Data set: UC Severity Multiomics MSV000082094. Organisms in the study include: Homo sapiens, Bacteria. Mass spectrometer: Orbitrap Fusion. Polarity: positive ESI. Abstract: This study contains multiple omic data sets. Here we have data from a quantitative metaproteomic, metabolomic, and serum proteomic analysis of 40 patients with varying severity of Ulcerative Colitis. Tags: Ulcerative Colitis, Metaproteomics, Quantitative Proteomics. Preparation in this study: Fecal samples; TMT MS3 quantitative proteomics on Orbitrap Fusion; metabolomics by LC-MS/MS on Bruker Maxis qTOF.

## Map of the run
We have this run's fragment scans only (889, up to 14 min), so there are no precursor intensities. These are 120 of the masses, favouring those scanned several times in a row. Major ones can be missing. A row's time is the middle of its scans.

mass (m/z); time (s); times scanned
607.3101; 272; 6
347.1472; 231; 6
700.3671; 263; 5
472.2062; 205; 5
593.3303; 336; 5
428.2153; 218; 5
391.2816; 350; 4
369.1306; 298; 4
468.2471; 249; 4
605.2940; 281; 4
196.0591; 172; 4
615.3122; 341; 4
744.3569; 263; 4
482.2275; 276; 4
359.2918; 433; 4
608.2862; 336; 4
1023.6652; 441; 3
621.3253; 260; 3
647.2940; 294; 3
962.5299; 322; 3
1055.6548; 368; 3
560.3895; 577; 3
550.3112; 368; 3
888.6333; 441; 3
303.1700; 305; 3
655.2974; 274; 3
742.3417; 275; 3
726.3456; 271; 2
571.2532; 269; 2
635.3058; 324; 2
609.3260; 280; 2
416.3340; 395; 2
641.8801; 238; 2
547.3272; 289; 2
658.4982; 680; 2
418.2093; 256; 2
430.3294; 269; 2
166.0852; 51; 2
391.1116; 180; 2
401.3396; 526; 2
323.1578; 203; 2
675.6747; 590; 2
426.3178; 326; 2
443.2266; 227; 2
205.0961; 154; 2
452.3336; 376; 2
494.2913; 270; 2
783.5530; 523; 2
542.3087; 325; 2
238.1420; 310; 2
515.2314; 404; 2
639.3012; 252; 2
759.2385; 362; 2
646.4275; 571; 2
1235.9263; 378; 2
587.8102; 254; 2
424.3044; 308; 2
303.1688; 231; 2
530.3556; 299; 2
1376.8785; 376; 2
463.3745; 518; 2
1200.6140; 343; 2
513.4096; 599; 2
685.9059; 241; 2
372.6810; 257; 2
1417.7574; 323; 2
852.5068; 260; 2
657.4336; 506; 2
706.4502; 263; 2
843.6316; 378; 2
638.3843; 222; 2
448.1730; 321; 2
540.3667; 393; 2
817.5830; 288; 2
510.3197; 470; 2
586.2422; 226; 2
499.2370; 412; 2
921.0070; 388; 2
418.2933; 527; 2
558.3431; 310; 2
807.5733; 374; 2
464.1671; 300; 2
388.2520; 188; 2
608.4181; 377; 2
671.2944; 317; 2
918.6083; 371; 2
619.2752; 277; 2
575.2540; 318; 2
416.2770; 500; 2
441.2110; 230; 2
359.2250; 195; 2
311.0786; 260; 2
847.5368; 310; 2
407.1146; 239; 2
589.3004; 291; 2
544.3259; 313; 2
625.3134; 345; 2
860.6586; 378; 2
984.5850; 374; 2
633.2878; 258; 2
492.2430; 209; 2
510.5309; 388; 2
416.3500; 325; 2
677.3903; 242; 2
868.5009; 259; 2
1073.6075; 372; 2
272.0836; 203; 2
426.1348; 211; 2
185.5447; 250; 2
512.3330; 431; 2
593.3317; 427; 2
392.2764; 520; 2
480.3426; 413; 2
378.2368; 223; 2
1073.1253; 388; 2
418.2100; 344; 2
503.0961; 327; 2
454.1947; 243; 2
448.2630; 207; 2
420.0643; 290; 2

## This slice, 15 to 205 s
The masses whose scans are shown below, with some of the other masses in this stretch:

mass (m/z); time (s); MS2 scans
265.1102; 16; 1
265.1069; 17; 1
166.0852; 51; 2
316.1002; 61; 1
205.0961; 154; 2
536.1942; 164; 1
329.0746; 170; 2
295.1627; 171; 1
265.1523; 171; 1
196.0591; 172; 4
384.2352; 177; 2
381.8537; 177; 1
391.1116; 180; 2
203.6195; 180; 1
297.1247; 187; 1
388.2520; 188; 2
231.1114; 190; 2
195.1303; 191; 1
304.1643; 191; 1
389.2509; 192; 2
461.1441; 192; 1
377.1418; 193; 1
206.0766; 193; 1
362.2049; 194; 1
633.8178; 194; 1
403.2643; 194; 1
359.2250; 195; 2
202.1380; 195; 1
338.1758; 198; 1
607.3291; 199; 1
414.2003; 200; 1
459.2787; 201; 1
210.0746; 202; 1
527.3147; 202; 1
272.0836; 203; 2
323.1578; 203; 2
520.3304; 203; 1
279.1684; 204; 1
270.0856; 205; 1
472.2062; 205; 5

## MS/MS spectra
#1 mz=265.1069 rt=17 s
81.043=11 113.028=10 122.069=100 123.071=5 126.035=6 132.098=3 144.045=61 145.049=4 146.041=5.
Composition C12H17N4OS+; not identified further. Much of the strong signal is not assigned to this ion.

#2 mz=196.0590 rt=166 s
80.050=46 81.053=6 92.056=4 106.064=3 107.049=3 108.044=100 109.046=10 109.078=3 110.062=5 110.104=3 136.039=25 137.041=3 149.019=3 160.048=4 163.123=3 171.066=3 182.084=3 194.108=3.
Likely N-Acetyl Mesalazine, CC(=O)Nc1ccc(O)c(C(=O)O)c1 (C9H9NO4, [M+H]+). (p = 0.79). Class: Benzene and substituted derivatives. This scan alone may not settle the call.
Assigned peaks:
80.050: C5H6N+
108.044: C6H6NO+ loss of C3H4O3
136.039: C7H6NO2+ loss of C2H4O2
Chance of each structure for C9H9NO4 [M+H]+:
N-Acetyl Mesalazine, CC(=O)Nc1ccc(O)c(C(=O)O)c1 79%
none of these 21%

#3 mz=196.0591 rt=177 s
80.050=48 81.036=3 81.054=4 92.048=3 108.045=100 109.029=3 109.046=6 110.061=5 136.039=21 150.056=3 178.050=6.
Composition C9H10NO4+; not identified further. (p = 1.00). Class: Benzene and substituted derivatives.
Assigned peaks:
80.050: C5H6N+
108.045: C6H6NO+ loss of C3H4O3
136.039: C7H6NO2+ loss of C2H4O2
178.050: C9H8NO3+ loss of H2O

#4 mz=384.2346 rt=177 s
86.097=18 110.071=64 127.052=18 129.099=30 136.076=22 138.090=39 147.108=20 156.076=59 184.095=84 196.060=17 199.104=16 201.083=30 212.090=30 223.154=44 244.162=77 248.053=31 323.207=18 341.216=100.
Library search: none. Formula: undetermined. Low-mass fragments fit 86.097 C5H12N+. Often a marker: 86.097 (leucine or isoleucine immonium); isomers are possible.

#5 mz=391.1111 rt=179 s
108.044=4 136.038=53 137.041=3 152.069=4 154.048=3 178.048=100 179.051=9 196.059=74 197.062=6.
Composition C18H19N2O8+; not identified further. (p = 1.00).
Assigned peaks:
108.044: C6H6NO+
136.038: C7H6NO2+
178.048: C9H8NO3+
196.059: C9H10NO4+

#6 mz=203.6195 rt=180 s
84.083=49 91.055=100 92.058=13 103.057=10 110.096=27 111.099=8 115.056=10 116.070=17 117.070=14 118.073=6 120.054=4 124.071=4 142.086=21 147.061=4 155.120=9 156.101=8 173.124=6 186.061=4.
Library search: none. Formula: undetermined.

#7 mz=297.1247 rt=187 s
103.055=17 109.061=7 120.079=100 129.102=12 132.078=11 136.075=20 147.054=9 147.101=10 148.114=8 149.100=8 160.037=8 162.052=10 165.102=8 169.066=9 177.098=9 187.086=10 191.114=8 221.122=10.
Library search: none. Ranked ion formulas (unconfirmed): C14H21N2O3S+, score 0.33.

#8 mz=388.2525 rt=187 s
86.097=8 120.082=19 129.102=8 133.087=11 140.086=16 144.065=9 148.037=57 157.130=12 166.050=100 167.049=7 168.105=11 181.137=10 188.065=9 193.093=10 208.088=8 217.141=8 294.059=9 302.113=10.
Composition C16H38NO9+; not identified further. This scan alone may not settle the call. (p = 0.92).
Assigned peaks:
166.050: C8H8NO3+

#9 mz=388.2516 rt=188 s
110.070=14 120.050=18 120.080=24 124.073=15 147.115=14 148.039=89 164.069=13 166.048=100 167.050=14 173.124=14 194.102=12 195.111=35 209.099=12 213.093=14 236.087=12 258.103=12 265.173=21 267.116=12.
Composition C16H38NO9+; not identified further. This scan alone may not settle the call. (p = 0.92).
Assigned peaks:
147.115: C11H15+
164.069: C9H10NO2+
166.048: C8H8NO3+
194.102: C7H16NO5+

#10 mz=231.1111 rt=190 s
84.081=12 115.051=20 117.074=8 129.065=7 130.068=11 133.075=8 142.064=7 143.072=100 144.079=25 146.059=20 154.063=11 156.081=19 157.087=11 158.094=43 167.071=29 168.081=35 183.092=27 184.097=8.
[M+H]+ of C13H14N2O2; a weak lead is Tetrahydroharman-3-carboxylic acid, CC1NC(C(=O)O)Cc2c1[nH]c1ccccc21 or something close to it. (p = 0.64). Class: Harmala alkaloids.
Assigned peaks:
84.081: C5H10N+
115.051: C4H7N2O2+
129.065: C5H9N2O2+
133.075: C8H9N2+ loss of C5H6O2
142.064: C10H8N+ loss of C3H7NO2
144.079: C10H10N+ loss of C3H5NO2
146.059: C9H8NO+ loss of C4H7NO
154.063: C11H8N+ loss of C2H7NO2
156.081: C11H10N+ loss of C2H5NO2
168.081: C12H10N+ loss of CH5NO2
183.092: C12H11N2+ loss of CH4O2
Chance of each structure for C13H14N2O2 [M+H]+:
Tetrahydroharman-3-carboxylic acid, CC1NC(C(=O)O)Cc2c1[nH]c1ccccc21 47%
CC1c2c([nH]c3ccccc23)CNC1C(=O)O 5%
CC1NCC(C(=O)O)c2c1[nH]c1ccccc21 5%
none of these 43%

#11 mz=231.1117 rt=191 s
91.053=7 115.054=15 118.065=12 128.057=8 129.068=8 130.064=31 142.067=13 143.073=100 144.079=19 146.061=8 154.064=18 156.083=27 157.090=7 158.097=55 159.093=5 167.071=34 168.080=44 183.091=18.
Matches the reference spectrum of Tetrahydroharman-3-carboxylic acid. Formula C13H14N2O2, ion [M+H]+, structure CC1NC(C(=O)O)Cc2c1[nH]c1ccccc21.
Assigned peaks:
91.053: C7H7+
115.054: C9H7+
118.065: C8H8N+
130.064: C9H8N+ indolylmethyl (quinolinium)
144.079: C10H10N+ loss of C3H5NO2
146.061: C9H8NO+ loss of C4H7NO
154.064: C11H8N+ loss of C2H7NO2
158.097: C11H12N+ loss of C2H3NO2
168.080: C12H10N+ loss of CH5NO2

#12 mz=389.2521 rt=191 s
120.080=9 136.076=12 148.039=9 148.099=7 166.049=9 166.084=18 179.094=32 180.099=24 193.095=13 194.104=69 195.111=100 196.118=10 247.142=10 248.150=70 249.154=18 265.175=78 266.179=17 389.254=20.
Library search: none. Ranked ion formulas (unconfirmed): C21H33N4O3+, score 0.44.

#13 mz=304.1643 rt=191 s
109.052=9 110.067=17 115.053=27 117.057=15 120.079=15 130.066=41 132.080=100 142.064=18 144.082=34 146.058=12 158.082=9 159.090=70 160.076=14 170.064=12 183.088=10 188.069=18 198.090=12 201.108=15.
Ion formula probably C16H22N3O3+. (p = 0.59).
Assigned peaks:
115.053: C9H7+
130.066: C9H8N+
132.080: C9H10N+
142.064: C10H8N+
146.058: C9H8NO+
158.082: C7H12NO3+
159.090: C10H11N2+
160.076: C10H10NO+
188.069: C11H10NO2+
198.090: C13H12NO+
Chance of each structure:
tryptophylvaline, CC(C)C(NC(=O)C(N)Cc1c[nH]c2ccccc12)C(=O)O as [M+H]+ 8%
Val-trp, CC(C)C(N)C(=O)NC(Cc1c[nH]c2ccccc12)C(=O)O as [M+H]+ 7%
CC(=O)C=C(C)NC(Cc1c[nH]c2ccccc12)C(=O)O as [M+NH4]+ 5%
2-(2-aminopentanoylamino)-3-(1H-indol-3-yl)propanoic acid, CCCC(N)C(=O)NC(Cc1c[nH]c2ccccc12)C(=O)O as [M+H]+ 4%
none of these 76%

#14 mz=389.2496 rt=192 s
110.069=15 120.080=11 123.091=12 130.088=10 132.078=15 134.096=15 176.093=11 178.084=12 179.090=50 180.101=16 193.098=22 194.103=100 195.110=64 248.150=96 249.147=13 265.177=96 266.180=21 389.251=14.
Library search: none. Formula: undetermined.

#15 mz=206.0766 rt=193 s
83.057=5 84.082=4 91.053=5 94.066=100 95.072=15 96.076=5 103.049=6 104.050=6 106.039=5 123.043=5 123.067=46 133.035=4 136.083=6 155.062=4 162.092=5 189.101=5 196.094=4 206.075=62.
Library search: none. Formula: undetermined. Low-mass fragments fit 104.050 C7H6N+, 103.049 C3H7N2O2+, 94.066 C6H8N+.

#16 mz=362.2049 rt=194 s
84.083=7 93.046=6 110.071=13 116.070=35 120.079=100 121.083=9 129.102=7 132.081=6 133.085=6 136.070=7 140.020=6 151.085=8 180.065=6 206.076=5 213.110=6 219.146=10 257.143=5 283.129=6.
Ion formula probably C19H28N3O4+. (p = 0.54).
Assigned peaks:
93.046: C5H5N2+
110.071: C5H8N3+
116.070: C5H10NO2+
120.079: C8H10N+
129.102: C6H13N2O+
132.081: C9H10N+
136.070: C3H10N3O3+
151.085: C8H11N2O+
180.065: C9H10NO3+
Chance of each structure for C19H27N3O4 [M+H]+:
Val-Phe-Pro, CC(C)C(N)C(=O)NC(Cc1ccccc1)C(=O)N1CCCC1C(=O)O 9%
Phe-Val-Pro, CC(C)C(NC(=O)C(N)Cc1ccccc1)C(=O)N1CCCC1C(=O)O 8%
none of these 83%

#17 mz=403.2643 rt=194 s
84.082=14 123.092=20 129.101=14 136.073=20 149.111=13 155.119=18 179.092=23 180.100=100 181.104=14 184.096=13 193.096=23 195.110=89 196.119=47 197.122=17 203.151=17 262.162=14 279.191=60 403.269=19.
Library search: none. Formula: undetermined. Low-mass fragments fit 155.119 C8H15N2O+, 123.092 C7H11N2+, 84.082 C5H10N+.

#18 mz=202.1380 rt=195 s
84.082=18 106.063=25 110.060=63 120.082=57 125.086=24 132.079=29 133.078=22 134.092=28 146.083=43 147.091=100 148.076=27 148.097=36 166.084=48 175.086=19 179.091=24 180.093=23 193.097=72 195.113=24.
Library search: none. Formula: undetermined. Low-mass fragments fit 84.082 C5H10N+. Often a marker: 84.082 (lysine or pipecolate immonium); isomers are possible.

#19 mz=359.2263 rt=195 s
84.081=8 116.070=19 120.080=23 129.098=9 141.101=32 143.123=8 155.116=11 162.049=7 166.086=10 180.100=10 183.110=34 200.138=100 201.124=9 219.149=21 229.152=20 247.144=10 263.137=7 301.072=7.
Ion formula probably C16H31N4O5+. This scan alone may not settle the call. (p = 0.64).
Assigned peaks:
84.081: C5H10N+
116.070: C5H10NO2+
120.080: C8H10N+
141.101: C7H13N2O+
162.049: C4H8N3O4+
166.086: C9H12NO2+
180.100: C10H14NO2+
183.110: C4H15N4O4+
200.138: C9H18N3O2+
201.124: C9H17N2O3+
219.149: C13H19N2O+
229.152: C11H21N2O3+
247.144: C14H19N2O2+

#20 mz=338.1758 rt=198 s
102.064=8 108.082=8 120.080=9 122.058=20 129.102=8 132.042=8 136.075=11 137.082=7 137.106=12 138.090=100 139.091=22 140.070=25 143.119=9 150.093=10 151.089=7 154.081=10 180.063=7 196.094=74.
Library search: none. Formula: undetermined.

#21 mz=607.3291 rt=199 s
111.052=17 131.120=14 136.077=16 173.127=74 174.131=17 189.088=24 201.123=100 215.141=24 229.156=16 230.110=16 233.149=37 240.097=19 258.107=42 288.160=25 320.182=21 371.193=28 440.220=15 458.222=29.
Ion C25H47N6O11+, likely [M+H]+ of C25H46N6O11; structure open. (p = 0.93). Class: Carboxylic acids and derivatives.
Assigned peaks:
173.127: C8H17N2O2+
201.123: C9H17N2O3+
229.156: C11H21N2O3+
240.097: C10H14N3O4+
258.107: C10H16N3O5+
288.160: C17H22NO3+
440.220: C17H34N3O10+
458.222: C19H32N5O8+

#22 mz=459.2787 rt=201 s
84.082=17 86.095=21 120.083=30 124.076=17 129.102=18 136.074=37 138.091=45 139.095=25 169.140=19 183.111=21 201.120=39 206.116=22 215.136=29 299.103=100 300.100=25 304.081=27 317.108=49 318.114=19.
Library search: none. Formula: undetermined. Low-mass fragments fit 124.076 C7H10NO+, 86.095 C5H12N+, 84.082 C5H10N+. Often a marker: 86.095 (leucine or isoleucine immonium), 84.082 (lysine or pipecolate immonium); isomers are possible.

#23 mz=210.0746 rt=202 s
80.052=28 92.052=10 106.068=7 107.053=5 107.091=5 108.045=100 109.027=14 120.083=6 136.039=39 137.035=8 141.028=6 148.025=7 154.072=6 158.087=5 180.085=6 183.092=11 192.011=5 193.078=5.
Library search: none. Ranked ion formulas (unconfirmed): C10H12NO4+, score 0.59. Top candidate: [M+H]+ of C10H11NO4. Assuming C10H12NO4+: fragments: 136.039 C7H6NO2+, 109.027 C6H5O2+, 108.045 C6H6NO+.

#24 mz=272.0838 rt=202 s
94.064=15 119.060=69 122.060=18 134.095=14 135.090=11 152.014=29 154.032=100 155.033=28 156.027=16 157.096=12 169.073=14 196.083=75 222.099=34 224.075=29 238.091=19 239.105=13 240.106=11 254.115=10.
Ion C14H14N3OS+, likely [M+H]+ of C14H13N3OS; structure open. Much of the strong signal is not assigned to this ion.

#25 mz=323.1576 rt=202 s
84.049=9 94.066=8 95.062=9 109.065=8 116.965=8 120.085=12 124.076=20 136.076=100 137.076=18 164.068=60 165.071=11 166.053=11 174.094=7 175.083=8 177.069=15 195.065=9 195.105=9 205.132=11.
Ion formula probably C16H23N2O5+. This scan alone may not settle the call. (p = 0.75).
Assigned peaks:
94.066: C6H8N+
109.065: C7H9O+
124.076: C7H10NO+
136.076: C8H10NO+
177.069: C14H9+
195.065: C10H11O4+
205.132: C12H17N2O+

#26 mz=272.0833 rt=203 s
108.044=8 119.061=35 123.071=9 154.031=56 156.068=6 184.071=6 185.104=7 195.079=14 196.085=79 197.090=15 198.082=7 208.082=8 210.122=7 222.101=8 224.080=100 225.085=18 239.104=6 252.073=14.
Ion formula probably C14H14N3OS+. This scan alone may not settle the call. (p = 0.72).
Assigned peaks:
108.044: C6H6NO+
119.061: C7H7N2+
154.031: C7H8NOS+
196.085: C12H10N3+ loss of C2H4OS
222.101: C14H12N3+ loss of H2OS
224.080: C13H10N3O+ loss of CH4S
Chance of each structure for C14H13N3OS [M+H]+:
Cc1c(CSc2nc3ccccc3[nH]2)[nH]ccc1=O 28%
2-[(4-methoxy-2-pyridinyl)methylsulfanyl]-1H-benzimidazole, COc1ccnc(CSc2nc3ccccc3[nH]2)c1 4%
3-[(4-hydroxyanilino)methyl]-1H-benzimidazole-2-thione, Oc1ccc(NCn2c(=S)[nH]c3ccccc32)cc1 4%
none of these 64%

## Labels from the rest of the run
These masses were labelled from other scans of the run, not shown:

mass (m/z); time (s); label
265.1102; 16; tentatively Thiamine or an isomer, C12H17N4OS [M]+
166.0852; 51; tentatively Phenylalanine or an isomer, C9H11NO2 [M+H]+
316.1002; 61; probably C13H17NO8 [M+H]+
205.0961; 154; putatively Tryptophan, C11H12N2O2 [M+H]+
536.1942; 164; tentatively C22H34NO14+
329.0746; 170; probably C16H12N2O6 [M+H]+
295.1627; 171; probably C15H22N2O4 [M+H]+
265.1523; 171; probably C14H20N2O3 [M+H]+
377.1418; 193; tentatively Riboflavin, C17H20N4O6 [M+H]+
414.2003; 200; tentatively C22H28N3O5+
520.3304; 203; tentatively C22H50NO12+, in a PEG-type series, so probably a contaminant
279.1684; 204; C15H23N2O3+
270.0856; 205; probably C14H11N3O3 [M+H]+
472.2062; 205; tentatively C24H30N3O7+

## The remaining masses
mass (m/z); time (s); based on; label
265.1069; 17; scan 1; probably C12H17N4OS+ (the spectrum may be mixed)
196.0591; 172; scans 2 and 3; likely N-Acetyl Mesalazine, C9H9NO4 [M+H]+
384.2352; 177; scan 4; unknown
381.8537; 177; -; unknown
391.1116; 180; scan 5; C18H19N2O8+
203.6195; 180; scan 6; unknown
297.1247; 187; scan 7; unknown
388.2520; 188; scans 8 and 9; probably C16H38NO9+
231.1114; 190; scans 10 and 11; putatively Tetrahydroharman-3-carboxylic acid, C13H14N2O2 [M+H]+
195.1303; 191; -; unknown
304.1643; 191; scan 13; tentatively C16H22N3O3+
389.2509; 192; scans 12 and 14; unknown
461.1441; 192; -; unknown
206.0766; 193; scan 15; unknown
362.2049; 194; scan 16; tentatively C19H28N3O4+
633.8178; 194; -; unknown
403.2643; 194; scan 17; unknown
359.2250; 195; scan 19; tentatively C16H31N4O5+
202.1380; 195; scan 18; unknown
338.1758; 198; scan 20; unknown
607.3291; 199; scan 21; probably C25H46N6O11 [M+H]+
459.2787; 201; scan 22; unknown
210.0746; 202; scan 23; unknown
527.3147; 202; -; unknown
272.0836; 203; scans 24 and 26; probably C14H13N3OS [M+H]+ (the spectrum may be mixed)
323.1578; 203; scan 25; tentatively C16H23N2O5+